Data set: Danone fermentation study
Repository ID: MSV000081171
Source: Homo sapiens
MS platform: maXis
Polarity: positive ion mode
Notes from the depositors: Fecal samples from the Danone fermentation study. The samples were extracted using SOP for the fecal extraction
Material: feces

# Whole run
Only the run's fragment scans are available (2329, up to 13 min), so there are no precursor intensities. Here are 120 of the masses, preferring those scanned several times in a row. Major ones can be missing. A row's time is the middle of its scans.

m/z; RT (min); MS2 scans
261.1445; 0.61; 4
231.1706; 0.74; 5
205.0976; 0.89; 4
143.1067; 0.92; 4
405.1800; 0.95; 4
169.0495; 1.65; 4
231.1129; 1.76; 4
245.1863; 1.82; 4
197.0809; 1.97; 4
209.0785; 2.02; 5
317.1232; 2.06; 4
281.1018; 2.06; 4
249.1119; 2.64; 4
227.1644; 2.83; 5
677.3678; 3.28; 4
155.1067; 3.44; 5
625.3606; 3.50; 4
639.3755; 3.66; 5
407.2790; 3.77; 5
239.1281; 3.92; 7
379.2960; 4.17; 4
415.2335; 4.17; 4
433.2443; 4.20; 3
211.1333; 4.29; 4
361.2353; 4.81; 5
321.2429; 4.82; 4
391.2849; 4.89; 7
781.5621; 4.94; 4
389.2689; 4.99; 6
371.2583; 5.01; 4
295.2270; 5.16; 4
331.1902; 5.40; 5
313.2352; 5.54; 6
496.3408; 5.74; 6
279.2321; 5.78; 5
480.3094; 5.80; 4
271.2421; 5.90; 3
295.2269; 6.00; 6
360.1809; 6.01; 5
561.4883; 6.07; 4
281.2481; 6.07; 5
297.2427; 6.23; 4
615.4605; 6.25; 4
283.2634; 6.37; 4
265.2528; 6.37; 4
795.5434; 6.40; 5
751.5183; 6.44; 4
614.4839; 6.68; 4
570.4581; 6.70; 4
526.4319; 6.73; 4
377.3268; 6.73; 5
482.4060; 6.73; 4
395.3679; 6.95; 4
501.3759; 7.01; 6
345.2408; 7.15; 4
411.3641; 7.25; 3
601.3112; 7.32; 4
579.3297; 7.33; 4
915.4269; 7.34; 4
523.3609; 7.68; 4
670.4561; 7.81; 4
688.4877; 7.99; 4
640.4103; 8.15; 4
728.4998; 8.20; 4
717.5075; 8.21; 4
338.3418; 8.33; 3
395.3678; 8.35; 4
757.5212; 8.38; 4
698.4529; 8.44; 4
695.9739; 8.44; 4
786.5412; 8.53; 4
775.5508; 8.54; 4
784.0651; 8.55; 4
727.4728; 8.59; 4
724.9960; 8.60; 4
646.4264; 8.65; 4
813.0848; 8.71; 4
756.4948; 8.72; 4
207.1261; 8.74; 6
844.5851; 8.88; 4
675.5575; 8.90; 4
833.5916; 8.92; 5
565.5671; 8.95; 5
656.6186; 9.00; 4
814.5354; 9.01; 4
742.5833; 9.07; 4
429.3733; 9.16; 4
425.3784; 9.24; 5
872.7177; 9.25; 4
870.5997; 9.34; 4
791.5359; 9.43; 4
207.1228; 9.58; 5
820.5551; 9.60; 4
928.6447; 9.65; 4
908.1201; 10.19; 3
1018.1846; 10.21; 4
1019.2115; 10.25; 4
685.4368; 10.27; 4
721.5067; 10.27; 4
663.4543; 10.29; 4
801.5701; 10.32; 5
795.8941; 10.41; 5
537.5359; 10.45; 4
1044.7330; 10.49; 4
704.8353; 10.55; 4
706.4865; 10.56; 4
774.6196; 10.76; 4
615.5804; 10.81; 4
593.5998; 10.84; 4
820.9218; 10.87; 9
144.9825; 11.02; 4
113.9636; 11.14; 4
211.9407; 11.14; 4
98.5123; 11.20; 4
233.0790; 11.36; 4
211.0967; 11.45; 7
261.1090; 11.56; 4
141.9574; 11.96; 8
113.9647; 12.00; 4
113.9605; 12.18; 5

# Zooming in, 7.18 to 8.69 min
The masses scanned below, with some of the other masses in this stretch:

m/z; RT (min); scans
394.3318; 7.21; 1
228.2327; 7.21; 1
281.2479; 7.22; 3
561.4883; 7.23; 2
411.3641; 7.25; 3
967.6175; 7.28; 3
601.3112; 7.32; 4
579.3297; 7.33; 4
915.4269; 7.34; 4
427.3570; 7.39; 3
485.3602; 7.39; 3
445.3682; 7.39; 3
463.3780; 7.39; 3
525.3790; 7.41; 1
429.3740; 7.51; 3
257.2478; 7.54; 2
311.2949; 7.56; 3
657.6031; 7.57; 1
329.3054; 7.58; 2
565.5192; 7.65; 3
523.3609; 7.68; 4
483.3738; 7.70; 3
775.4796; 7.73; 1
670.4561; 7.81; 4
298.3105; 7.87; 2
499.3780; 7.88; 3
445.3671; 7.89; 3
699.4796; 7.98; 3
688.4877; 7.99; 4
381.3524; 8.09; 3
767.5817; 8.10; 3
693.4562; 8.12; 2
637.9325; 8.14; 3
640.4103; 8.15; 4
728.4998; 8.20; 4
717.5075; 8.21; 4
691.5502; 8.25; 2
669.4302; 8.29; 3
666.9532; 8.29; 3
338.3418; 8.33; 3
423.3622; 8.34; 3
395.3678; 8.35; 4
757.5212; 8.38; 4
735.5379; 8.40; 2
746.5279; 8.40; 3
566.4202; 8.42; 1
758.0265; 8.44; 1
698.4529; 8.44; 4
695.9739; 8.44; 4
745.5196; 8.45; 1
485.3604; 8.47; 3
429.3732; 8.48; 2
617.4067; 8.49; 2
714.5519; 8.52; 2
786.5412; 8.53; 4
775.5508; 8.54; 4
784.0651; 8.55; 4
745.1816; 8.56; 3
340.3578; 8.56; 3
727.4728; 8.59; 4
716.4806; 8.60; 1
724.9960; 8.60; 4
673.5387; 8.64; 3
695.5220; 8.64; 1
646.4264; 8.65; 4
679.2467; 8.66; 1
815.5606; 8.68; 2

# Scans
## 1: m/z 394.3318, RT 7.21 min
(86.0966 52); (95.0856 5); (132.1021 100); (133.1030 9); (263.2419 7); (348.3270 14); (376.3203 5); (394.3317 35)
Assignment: The ion is C24H44NO3+. Estimated probability 1.00. Likely class: Carboxylic acids and derivatives.
Annotated peaks: 394.3317 precursor | 376.3203 C24H42NO2+ (loss of H2O) | 348.3270 C23H42NO+ (loss of CH2O2) | 132.1021 C6H14NO2+ | 95.0856 C7H11+ | 86.0966 C5H12N+

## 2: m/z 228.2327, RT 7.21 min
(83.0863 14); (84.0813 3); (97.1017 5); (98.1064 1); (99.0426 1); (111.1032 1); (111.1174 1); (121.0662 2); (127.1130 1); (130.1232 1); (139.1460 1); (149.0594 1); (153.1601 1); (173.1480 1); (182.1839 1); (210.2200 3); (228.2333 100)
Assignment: The ion is C14H30NO+. Estimated probability 0.95.
Annotated peaks: 228.2333 precursor | 130.1232 C7H16NO+ (loss of C7H14) | 111.1174 C8H15+ | 97.1017 C7H13+ | 84.0813 C5H10N+ | 83.0863 C6H11+

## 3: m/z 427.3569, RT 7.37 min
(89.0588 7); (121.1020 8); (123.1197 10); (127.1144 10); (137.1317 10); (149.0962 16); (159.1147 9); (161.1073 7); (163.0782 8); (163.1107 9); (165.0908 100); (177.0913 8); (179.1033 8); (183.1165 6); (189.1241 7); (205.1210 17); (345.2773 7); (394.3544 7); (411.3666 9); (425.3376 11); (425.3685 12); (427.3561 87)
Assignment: Likely formula C29H46O2 ([M+H]+, ion C29H47O2+). Estimated probability 0.93. Likely class: Prenol lipids.
Structure candidates for C29H46O2 [M+H]+, most likely first: CC(C)=CCCC(C)=CCCC(C)CCCC1(C)CCc2c(C)c(O)c(C)c(C)c2O1 (0.35) | C=CC(C(C)CCC=C(C)CCCC(C)C)C1(C)CCc2c(C)c(O)c(C)c(C)c2O1 (0.07) | Cc1c(C)c2c(c(C)c1O)CCC(C)(CCCC(C)CC=CC(C)C=CCC(C)C)O2 (0.05) | CC(C)=CCCC(C)CCCC(C)=CCCC1(C)CCc2c(C)c(O)c(C)c(C)c2O1 (in silico) (0.03) | none of these (0.50)
Annotated peaks: 427.3561 precursor | 183.1165 C14H15+ | 177.0913 C11H13O2+ | 165.0908 C10H13O2+ | 149.0962 C10H13O+ | 137.1317 C10H17+ | 121.1020 C9H13+

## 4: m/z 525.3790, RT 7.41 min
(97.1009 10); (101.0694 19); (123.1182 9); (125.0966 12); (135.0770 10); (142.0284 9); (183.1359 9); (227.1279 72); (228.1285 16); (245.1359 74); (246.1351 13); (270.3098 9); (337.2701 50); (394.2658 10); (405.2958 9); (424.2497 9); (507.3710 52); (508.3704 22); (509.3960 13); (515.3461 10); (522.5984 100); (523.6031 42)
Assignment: Fragments with one fitting formula: 125.0966 C8H13O+, 97.1009 C7H13+. No confident formula. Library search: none.

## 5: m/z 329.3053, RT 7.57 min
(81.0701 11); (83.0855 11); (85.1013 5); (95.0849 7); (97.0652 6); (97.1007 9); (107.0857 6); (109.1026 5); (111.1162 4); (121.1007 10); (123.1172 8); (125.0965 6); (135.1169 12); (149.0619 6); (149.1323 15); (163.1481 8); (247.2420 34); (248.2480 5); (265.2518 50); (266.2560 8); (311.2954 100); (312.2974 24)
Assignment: Level 3: related to MG 18:1, with -CO (-27.9949 Da). 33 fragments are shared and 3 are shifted. That gives C20H40O3 ([M+H]+). Treat the relationship as a lead only.
Annotated peaks: 311.2954 C20H39O2+ (loss of H2O) | 265.2518 C18H33O+ | 247.2420 C18H31+ | 163.1481 C12H19+ | 149.1323 C11H17+ | 135.1169 C10H15+ | 125.0965 C8H13O+ | 123.1172 C9H15+ | 121.1007 C9H13+ | 111.1162 C8H15+ | 107.0857 C8H11+ | 97.1007 C7H13+ | 97.0652 C6H9O+ | 95.0849 C7H11+ | 85.1013 C6H13+ | 83.0855 C6H11+ | 81.0701 C6H9+

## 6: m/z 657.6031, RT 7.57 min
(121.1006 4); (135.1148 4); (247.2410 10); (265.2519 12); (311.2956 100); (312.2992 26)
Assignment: Comes out with scan 5, and the two masses fit one molecule, C20H40O3, as [M+H]+ there and [2M+H]+ here. So this ion is probably C40H81O6+.
Annotated peaks: 311.2956 C20H39O2+ | 265.2519 C18H33O+

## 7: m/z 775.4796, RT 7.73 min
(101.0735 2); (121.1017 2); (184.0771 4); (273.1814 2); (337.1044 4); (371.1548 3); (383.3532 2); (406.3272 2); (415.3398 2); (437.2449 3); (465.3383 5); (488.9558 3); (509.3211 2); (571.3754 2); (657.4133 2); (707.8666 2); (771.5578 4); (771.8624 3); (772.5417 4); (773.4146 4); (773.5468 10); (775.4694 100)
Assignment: Fragments with one fitting formula: 121.1017 C9H13+. No confident formula. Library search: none.

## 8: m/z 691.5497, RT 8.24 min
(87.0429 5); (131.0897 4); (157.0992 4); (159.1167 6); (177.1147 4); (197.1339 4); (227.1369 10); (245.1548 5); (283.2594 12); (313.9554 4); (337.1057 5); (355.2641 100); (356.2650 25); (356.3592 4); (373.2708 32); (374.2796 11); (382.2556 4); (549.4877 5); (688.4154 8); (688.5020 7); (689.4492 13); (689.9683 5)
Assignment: Tentative composition C42H75O7+. A better scan would help confirm this. Estimated probability 0.85.
Annotated peaks: 549.4877 C35H65O4+ | 355.2641 C24H35O2+ | 159.1167 C12H15+

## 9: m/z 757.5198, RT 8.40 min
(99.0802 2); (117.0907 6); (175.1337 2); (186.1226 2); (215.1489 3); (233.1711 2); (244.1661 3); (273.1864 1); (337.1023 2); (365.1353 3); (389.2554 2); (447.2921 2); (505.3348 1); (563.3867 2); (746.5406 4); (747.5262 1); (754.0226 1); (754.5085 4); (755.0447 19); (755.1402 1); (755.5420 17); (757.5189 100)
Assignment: Tentative composition C41H75NO9P+. What was isolated is the M+1 isotope of that ion.

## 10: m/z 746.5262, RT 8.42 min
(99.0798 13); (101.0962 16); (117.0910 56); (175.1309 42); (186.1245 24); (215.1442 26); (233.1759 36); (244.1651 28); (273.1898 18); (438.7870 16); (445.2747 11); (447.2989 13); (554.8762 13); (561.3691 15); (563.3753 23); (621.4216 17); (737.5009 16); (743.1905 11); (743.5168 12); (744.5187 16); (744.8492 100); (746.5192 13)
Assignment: Fragments with one fitting formula: 117.0910 C6H13O2+, 101.0962 C6H13O+. No confident formula. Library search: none.

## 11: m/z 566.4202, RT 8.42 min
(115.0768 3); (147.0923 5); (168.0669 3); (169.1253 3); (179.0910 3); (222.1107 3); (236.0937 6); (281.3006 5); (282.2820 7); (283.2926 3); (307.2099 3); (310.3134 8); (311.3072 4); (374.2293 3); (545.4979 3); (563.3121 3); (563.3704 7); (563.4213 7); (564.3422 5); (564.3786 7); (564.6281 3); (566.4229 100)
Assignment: Tentative composition C36H56NO4+. A better scan would help confirm this.

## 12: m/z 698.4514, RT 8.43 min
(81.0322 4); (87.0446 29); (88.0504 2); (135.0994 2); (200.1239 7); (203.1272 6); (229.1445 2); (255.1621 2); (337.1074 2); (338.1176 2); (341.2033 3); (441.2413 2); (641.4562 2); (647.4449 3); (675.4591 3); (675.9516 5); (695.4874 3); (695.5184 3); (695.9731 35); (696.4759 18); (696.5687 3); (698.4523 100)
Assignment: Fragments with one fitting formula: 87.0446 C4H7O2+. No confident formula. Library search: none.

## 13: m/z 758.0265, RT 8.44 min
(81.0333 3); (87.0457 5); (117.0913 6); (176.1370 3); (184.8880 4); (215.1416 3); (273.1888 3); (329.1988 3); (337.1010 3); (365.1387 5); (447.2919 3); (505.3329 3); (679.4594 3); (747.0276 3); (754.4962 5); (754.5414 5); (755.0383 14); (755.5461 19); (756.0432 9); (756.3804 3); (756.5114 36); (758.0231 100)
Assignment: Fragments with one fitting formula: 117.0913 C6H13O2+, 81.0333 C5H5O+. No confident formula. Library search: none.

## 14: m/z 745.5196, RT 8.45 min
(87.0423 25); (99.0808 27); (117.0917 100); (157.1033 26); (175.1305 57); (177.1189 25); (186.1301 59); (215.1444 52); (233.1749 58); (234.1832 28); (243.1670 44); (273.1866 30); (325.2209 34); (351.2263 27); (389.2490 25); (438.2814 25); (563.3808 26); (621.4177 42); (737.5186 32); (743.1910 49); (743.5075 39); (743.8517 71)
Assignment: Fragments with one fitting formula: 99.0808 C6H11O+. No confident formula. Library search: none.

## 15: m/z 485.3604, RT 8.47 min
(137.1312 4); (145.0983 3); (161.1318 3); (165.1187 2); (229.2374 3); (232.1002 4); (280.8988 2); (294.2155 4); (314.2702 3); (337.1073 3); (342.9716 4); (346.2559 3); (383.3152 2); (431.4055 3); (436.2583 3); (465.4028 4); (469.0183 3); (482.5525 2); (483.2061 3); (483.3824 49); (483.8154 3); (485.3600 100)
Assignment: Tentative composition C29H50NaO4+. This ion alone may not settle the call.

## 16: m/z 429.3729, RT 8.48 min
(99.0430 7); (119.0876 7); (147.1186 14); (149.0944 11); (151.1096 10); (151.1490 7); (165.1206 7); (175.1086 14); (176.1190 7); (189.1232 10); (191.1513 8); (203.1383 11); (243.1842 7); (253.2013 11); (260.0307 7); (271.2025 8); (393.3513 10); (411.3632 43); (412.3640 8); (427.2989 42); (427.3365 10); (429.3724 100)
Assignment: The ion is C29H49O2+.

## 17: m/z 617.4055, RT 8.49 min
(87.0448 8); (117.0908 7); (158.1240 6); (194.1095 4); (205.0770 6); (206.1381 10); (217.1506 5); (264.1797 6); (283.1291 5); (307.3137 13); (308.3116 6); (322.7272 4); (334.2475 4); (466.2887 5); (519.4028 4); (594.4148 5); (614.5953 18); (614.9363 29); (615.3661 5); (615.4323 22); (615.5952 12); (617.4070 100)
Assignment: Tentative composition C36H57O8+. A better scan would help confirm this.

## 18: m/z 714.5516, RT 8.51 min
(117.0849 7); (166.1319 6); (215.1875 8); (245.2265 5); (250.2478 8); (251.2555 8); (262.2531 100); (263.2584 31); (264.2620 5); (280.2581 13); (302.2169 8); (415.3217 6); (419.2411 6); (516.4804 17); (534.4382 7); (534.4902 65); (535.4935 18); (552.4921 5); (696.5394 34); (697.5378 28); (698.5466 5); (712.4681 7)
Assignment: The ion is C40H76NO9+. A better scan would help confirm this.

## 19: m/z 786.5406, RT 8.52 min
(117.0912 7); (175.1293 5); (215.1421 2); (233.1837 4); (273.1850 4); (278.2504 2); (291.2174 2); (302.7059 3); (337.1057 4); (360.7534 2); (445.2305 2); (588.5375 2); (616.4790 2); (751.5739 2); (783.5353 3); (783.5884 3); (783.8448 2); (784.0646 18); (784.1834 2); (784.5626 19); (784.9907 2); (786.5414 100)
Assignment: Tentative composition C46H77NO7P+. A better scan would help confirm this.

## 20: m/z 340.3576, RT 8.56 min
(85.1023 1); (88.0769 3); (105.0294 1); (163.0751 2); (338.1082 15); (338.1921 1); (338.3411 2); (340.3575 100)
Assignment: The ion is C22H46NO+. A better scan would help confirm this.

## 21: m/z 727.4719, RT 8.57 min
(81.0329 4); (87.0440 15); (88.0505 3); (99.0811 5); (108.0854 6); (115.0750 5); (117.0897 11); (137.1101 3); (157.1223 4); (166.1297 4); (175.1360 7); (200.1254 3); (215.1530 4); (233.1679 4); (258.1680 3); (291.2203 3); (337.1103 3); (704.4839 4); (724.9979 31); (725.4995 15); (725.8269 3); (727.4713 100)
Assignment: Fragments with one fitting formula: 157.1223 C9H17O2+, 115.0750 C6H11O2+, 87.0440 C4H7O2+. No confident formula. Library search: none.

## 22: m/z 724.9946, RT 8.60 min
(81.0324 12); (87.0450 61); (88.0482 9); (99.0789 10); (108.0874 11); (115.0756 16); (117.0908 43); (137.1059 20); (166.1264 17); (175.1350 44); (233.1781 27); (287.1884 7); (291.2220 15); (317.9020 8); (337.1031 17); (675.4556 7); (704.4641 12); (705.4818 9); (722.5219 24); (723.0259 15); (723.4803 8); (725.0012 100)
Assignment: Fragments with one fitting formula: 117.0908 C6H13O2+, 115.0756 C6H11O2+. No confident formula. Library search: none.

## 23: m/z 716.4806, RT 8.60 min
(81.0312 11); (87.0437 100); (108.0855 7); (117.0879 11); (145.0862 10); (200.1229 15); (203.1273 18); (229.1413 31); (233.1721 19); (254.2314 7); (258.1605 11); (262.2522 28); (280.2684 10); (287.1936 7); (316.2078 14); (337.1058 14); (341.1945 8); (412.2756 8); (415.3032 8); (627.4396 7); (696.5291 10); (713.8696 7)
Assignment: Fragments with one fitting formula: 145.0862 C7H13O3+, 87.0437 C4H7O2+. No confident formula. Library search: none.

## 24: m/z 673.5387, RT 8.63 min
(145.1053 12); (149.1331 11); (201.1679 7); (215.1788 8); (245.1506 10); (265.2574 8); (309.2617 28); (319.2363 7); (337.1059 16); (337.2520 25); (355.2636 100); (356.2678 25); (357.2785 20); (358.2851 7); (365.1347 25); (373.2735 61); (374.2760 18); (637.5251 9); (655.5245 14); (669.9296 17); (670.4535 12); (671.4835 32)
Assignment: The ion is C42H73O6+. A better scan would help confirm this. Estimated probability 0.96.
Annotated peaks: 373.2735 C24H37O3+ | 357.2785 C24H37O2+ | 355.2636 C24H35O2+ | 337.2520 C24H33O+ | 215.1788 C16H23+ | 149.1331 C11H17+

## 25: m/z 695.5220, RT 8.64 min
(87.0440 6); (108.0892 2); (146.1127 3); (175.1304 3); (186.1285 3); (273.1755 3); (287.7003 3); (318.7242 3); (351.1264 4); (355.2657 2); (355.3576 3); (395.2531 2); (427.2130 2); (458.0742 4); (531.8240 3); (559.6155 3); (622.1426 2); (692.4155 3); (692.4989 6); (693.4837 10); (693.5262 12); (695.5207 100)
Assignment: Tentative composition C42H72NaO6+. This ion alone may not settle the call.

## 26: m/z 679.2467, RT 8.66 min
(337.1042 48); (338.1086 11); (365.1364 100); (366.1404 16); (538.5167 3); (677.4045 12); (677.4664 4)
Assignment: Ranked ion formulas (unconfirmed): C33H40N2NaO12+, score 0.09. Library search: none.

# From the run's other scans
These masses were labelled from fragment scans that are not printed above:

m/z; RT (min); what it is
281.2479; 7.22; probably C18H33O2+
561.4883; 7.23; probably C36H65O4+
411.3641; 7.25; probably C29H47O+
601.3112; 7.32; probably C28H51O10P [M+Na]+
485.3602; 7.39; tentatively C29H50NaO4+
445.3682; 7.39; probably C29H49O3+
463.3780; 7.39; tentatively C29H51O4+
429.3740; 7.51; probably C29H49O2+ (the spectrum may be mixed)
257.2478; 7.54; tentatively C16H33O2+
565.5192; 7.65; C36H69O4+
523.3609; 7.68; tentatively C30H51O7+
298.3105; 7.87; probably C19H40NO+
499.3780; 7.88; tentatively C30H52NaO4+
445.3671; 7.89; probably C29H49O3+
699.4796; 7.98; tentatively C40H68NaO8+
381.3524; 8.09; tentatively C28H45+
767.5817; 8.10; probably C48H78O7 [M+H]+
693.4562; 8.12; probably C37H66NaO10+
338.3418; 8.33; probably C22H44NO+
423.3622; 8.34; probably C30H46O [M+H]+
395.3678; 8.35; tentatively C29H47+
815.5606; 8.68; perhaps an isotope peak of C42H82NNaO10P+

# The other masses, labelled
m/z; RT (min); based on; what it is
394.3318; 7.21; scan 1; C24H44NO3+
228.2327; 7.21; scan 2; C14H30NO+
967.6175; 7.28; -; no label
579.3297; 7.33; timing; probably [M+H]+ of the molecule that gives 601.3112 (C28H51O10P)
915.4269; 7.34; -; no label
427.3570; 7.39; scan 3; probably C29H46O2 [M+H]+
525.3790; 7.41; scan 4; no label
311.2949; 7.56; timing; probably [M+H-H2O]+ of the molecule that gives 329.3054 (C20H40O3)
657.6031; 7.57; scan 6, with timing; probably [2M+H]+ of the molecule that gives 329.3054 (C20H40O3)
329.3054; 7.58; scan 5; probably C20H40O3 [M+H]+
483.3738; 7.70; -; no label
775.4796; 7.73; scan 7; no label
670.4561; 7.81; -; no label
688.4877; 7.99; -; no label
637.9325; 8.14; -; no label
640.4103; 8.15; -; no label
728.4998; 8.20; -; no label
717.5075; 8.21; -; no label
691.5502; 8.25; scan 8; tentatively C42H75O7+
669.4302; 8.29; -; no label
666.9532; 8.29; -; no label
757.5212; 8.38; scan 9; perhaps an isotope peak of C41H75NO9P+
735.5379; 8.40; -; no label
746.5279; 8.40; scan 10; no label
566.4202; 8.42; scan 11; tentatively C36H56NO4+
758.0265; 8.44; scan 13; no label
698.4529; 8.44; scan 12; no label
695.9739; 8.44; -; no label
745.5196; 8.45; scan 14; no label
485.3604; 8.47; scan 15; tentatively C29H50NaO4+
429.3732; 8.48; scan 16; probably C29H49O2+
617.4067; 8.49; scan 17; tentatively C36H57O8+
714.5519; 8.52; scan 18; probably C40H76NO9+
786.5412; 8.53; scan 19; tentatively C46H77NO7P+
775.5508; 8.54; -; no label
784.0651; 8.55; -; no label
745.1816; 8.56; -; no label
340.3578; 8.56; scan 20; probably C22H46NO+
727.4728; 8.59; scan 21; no label
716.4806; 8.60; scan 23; no label
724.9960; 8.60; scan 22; no label
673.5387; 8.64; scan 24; probably C42H73O6+
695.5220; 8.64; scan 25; tentatively C42H72NaO6+
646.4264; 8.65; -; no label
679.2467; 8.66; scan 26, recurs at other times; no label (perhaps background, or a peak's tail)

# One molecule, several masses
- At 7.32 min, 2 masses probably come from one molecule, C28H51O10P: 601.3112 [M+Na]+ and 579.3297 [M+H]+.
- At 7.58 min, 3 masses probably come from one molecule, C20H40O3: 329.3054 [M+H]+, 311.2949 [M+H-H2O]+ and 657.6031 [2M+H]+.